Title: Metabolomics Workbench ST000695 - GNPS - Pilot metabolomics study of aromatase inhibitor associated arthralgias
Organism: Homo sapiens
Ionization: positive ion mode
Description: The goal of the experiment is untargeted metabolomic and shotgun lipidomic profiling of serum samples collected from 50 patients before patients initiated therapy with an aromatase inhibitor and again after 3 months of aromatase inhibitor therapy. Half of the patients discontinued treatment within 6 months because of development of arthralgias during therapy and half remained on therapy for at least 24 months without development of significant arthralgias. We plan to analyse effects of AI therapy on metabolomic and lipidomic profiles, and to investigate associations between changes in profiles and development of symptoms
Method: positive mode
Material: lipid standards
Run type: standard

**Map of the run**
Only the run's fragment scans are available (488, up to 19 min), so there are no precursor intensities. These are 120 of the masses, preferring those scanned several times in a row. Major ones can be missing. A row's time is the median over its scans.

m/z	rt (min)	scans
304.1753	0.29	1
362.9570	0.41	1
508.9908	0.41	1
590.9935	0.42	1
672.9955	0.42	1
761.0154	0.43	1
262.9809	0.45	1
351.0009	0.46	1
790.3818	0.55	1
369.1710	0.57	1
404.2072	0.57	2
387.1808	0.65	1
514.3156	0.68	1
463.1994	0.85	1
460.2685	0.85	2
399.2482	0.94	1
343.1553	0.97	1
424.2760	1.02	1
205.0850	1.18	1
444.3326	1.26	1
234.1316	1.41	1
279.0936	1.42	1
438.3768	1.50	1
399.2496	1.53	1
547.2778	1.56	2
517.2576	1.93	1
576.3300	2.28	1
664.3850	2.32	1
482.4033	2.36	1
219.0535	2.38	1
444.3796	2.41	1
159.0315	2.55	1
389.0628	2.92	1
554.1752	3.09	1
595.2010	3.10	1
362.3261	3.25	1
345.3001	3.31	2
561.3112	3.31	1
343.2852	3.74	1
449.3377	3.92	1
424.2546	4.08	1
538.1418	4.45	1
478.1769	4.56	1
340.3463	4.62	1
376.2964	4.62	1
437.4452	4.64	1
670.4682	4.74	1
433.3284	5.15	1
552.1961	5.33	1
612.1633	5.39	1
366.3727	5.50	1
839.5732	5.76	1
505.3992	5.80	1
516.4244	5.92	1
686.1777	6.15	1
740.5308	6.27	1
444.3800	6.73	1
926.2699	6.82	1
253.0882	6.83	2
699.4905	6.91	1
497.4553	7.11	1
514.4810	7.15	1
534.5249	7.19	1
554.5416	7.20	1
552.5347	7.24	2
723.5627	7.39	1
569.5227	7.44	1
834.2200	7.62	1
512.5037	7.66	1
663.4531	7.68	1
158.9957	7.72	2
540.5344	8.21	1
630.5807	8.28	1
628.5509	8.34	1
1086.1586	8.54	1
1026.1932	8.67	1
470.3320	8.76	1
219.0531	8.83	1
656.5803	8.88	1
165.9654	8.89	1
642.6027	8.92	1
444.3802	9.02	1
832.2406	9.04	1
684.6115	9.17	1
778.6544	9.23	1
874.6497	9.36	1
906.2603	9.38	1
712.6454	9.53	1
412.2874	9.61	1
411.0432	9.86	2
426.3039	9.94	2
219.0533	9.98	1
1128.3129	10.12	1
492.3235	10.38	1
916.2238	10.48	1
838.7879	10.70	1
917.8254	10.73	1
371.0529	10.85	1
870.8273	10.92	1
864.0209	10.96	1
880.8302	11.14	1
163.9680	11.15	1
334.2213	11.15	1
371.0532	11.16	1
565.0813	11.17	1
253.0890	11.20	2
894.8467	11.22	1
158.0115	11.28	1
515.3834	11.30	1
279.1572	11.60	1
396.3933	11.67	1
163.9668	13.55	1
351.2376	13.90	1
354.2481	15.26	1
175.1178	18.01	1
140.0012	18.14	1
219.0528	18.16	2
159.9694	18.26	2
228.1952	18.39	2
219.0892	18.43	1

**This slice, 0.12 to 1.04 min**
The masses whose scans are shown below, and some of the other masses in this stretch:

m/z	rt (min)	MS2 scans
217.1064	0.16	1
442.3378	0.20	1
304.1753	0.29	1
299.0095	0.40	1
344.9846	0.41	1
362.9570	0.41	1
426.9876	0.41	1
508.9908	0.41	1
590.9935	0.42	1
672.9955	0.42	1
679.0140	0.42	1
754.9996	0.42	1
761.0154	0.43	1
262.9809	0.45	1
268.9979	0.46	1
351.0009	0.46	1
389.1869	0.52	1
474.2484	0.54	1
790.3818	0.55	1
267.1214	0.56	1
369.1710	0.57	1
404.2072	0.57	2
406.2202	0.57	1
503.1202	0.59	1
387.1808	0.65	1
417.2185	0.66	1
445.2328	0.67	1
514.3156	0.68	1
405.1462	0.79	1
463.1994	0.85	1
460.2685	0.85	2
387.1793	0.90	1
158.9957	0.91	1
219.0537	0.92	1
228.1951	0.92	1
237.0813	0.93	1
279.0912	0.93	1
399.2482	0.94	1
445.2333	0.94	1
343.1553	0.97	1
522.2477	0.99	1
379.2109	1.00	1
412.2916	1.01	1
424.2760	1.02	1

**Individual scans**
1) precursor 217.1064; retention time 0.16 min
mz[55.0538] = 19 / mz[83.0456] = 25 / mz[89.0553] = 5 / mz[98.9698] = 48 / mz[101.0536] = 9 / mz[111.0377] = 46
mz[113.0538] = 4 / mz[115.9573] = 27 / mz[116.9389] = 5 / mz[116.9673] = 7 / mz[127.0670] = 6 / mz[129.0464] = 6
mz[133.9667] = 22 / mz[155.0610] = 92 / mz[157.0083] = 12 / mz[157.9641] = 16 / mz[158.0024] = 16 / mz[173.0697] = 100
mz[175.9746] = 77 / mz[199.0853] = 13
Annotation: Tentative composition C10H17O5+. A better scan would help confirm this.

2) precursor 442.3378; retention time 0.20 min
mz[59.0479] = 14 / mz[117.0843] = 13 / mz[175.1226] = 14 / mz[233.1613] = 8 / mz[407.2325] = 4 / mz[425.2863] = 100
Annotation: Tentative composition C21H48NO8+. A better scan would help confirm this. Some main peaks are unassigned, so the spectrum may be mixed.

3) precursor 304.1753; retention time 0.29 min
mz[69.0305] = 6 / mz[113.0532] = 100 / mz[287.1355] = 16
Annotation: Tentative composition C14H26NO6+. Some main peaks are unassigned, so the spectrum may be mixed.

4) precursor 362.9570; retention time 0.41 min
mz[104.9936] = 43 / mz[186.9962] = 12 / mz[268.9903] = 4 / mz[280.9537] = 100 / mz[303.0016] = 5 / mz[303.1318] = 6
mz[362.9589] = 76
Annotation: Probably not a sample metabolite as such: salt cluster ion, C2H11O9Na8+.

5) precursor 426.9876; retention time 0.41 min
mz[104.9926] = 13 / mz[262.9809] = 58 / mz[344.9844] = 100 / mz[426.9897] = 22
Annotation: Likely inorganic or metal-containing ion.

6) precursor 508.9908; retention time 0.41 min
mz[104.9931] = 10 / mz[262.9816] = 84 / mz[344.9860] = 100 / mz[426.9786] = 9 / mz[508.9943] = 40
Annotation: Likely inorganic or metal-containing ion.

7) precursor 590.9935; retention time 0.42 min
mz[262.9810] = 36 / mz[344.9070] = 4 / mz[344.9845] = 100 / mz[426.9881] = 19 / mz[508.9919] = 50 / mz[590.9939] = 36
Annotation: Likely inorganic or metal-containing ion.

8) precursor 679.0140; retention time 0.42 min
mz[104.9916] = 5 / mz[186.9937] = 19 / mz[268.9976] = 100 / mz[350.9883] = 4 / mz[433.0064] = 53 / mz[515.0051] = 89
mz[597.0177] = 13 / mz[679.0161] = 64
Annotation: Probably not a sample metabolite as such: salt cluster ion, C16H24O16Na9+.

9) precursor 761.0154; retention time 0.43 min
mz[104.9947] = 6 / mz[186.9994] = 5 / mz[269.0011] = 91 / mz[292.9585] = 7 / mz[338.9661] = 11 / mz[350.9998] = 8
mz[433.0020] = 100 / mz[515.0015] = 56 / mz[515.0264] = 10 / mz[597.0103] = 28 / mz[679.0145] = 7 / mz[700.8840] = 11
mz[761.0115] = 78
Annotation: Probably not a sample metabolite as such: salt cluster ion, C18H27O18Na10+.

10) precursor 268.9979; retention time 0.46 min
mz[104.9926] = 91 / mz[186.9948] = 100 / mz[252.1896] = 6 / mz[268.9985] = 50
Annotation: Probably not a sample metabolite as such: salt cluster ion, C6H9O6Na4+.

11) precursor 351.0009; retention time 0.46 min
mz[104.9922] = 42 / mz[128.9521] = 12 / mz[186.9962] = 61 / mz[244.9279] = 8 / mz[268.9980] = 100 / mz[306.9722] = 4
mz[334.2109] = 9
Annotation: Probably not a sample metabolite as such: salt cluster ion, C8H12O8Na5+.

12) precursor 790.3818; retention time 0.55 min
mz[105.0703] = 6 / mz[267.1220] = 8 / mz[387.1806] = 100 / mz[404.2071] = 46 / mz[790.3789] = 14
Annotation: Ion C44H56NO12+, likely [2M+NH4]+ of C22H26O6; structure open. This ion alone may not settle the call.
Annotated peaks: 105.0703: C8H9+; 267.1220: C14H19O5+; 387.1806: C22H27O6+; 404.2071: C22H30NO6+; 790.3789: precursor

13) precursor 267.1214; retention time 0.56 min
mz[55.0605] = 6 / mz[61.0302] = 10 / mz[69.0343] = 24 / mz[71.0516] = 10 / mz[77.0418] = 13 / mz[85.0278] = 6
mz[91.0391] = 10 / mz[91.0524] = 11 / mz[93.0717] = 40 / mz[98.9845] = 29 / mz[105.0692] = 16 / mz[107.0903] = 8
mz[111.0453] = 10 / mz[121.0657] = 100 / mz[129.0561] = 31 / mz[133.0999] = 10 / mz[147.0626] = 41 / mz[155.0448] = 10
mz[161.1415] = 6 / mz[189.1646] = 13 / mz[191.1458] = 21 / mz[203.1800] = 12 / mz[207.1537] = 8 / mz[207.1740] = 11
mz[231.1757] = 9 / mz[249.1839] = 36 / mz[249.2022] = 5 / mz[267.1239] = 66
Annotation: Mass differences fit C6H10O4 to 121.0657, C6H10O5 to 105.0692. Small ions: 111.0453 C6H7O2+, 91.0391 C3H7O3+.

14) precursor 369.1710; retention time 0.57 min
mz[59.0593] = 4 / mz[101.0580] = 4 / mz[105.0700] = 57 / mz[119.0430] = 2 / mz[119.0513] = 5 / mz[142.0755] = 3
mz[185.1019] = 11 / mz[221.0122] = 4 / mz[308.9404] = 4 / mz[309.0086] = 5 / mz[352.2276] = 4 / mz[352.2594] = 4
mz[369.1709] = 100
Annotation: Elutes with scan 12, and together they fit one molecule, C22H26O6, as [2M+NH4]+ there and [M+H-H2O]+ here. Going by this scan only: Small ions: 105.0700 C8H9+, 59.0593 C2H7N2+.

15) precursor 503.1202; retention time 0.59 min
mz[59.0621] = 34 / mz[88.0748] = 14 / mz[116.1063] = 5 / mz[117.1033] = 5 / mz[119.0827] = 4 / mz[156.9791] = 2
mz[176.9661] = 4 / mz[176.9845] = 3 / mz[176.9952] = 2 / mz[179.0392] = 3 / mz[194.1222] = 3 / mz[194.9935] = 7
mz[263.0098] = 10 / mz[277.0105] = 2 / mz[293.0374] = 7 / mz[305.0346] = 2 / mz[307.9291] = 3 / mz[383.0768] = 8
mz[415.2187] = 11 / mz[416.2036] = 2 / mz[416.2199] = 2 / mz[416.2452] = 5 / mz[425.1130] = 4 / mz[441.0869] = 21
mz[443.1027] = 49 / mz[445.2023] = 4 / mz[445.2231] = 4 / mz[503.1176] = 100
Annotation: Mass differences fit C2H4O2 to 443.1027. Small ions: 117.1033 C5H13N2O+, 88.0748 C4H10NO+.

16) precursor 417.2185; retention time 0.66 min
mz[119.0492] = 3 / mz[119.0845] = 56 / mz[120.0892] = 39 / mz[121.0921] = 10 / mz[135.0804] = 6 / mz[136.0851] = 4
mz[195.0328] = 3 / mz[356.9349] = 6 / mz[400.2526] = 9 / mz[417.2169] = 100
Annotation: Ranked ion formulas (unconfirmed): C26H29N2O3+, score 0.09.

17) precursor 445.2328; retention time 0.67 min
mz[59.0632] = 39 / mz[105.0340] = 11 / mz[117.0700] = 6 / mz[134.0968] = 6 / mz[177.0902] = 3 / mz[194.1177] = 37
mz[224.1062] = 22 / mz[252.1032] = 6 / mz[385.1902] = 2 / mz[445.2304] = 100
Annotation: The ion is C24H33N2O6+. This ion alone may not settle the call.
Annotated peaks: 105.0340: C7H5O+; 117.0700: C9H9+; 134.0968: C9H12N+; 177.0902: C11H13O2+; 194.1177: C11H16NO2+; 224.1062: C15H14NO+; 252.1032: C16H14NO2+; 445.2304: precursor

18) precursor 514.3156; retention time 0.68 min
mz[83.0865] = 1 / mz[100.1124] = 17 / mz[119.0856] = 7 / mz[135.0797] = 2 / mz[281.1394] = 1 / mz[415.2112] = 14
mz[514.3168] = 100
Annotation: Small ions: 119.0856 C9H11+, 100.1124 C6H14N+, 83.0865 C6H11+. Ranked ion formulas (unconfirmed): C30H44NO6+, score 0.45.

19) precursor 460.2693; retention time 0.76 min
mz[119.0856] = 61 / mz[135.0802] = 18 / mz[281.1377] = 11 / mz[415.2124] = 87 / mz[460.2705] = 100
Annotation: Tentative composition C26H38NO6+.
Annotated peaks: 119.0856: C9H11+; 135.0802: C9H11O+; 281.1377: C15H21O5+; 415.2124: C24H31O6+; 460.2705: precursor

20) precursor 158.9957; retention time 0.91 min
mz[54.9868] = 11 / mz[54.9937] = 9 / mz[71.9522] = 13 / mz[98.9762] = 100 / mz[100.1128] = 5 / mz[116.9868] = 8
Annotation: Likely inorganic or metal-containing ion.

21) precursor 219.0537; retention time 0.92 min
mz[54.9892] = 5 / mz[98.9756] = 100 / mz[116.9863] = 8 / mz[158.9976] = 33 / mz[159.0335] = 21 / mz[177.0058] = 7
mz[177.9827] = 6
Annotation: Likely metal adduct ion.

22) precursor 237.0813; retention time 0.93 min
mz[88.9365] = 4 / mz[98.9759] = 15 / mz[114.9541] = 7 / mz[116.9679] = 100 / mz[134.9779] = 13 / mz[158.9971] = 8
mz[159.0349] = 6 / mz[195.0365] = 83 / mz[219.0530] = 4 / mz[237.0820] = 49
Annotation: Likely inorganic or metal-containing ion.

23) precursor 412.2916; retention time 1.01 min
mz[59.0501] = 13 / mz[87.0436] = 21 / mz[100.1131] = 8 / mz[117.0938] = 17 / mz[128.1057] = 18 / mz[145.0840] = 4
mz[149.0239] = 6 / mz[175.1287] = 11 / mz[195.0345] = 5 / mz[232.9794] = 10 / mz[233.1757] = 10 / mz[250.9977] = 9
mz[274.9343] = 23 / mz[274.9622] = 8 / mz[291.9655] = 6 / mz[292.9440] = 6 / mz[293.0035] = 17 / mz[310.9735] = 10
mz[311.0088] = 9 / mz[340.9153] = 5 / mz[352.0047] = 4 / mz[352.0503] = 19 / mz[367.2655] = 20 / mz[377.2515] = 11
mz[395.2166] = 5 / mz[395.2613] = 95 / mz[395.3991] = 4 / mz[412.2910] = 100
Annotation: Small ions: 100.1131 C6H14N+, 87.0436 C4H7O2+, 59.0501 C3H7O+. Ranked ion formulas (unconfirmed): C19H42NO8+, score 0.49.

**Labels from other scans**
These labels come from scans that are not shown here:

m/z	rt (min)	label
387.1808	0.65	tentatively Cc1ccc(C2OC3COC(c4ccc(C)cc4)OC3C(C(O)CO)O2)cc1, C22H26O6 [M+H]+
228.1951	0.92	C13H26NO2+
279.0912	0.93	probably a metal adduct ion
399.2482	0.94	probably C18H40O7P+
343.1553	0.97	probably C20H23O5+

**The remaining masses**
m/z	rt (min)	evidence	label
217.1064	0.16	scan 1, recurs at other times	tentatively C10H17O5+ (perhaps background, or a peak's tail)
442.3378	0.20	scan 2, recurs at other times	tentatively C21H48NO8+ (the spectrum may be mixed) (perhaps background, or a peak's tail)
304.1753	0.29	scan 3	tentatively C14H26NO6+ (the spectrum may be mixed)
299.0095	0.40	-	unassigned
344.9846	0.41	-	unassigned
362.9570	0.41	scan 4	probably a salt cluster ion
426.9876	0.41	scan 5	probably an inorganic or metal-containing ion
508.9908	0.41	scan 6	probably an inorganic or metal-containing ion
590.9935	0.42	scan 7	probably an inorganic or metal-containing ion
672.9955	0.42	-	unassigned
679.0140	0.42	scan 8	probably a salt cluster ion
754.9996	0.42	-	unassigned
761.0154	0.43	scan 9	probably a salt cluster ion
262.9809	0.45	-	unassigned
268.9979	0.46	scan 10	probably a salt cluster ion
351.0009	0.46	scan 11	probably a salt cluster ion
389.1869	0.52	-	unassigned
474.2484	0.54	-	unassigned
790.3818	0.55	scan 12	probably C22H26O6 [2M+NH4]+
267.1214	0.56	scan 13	unassigned
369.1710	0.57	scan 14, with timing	probably [M+H-H2O]+ of the molecule that gives 790.3818 (C22H26O6)
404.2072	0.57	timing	probably [M+NH4]+ of the molecule that gives 387.1808 (C22H26O6)
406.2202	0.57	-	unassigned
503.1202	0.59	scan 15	unassigned
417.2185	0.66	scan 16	unassigned
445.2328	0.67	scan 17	probably C24H33N2O6+
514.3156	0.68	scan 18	unassigned
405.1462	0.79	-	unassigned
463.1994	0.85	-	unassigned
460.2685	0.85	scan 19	tentatively C26H38NO6+
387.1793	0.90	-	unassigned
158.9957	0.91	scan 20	probably an inorganic or metal-containing ion
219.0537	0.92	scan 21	probably a metal adduct ion
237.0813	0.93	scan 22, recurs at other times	probably an inorganic or metal-containing ion (perhaps background, or a peak's tail)
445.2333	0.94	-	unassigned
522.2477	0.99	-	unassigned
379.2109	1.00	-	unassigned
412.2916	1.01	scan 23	unassigned
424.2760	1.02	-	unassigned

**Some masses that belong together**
- At 0.55 min, 2 masses probably come from one molecule, C22H26O6: 790.3818 [2M+NH4]+ and 369.1710 [M+H-H2O]+.
- At 0.65 min, 2 masses probably come from one molecule, tentatively Cc1ccc(C2OC3COC(c4ccc(C)cc4)OC3C(C(O)CO)O2)cc1 (C22H26O6): 387.1808 [M+H]+ and 404.2072 [M+NH4]+.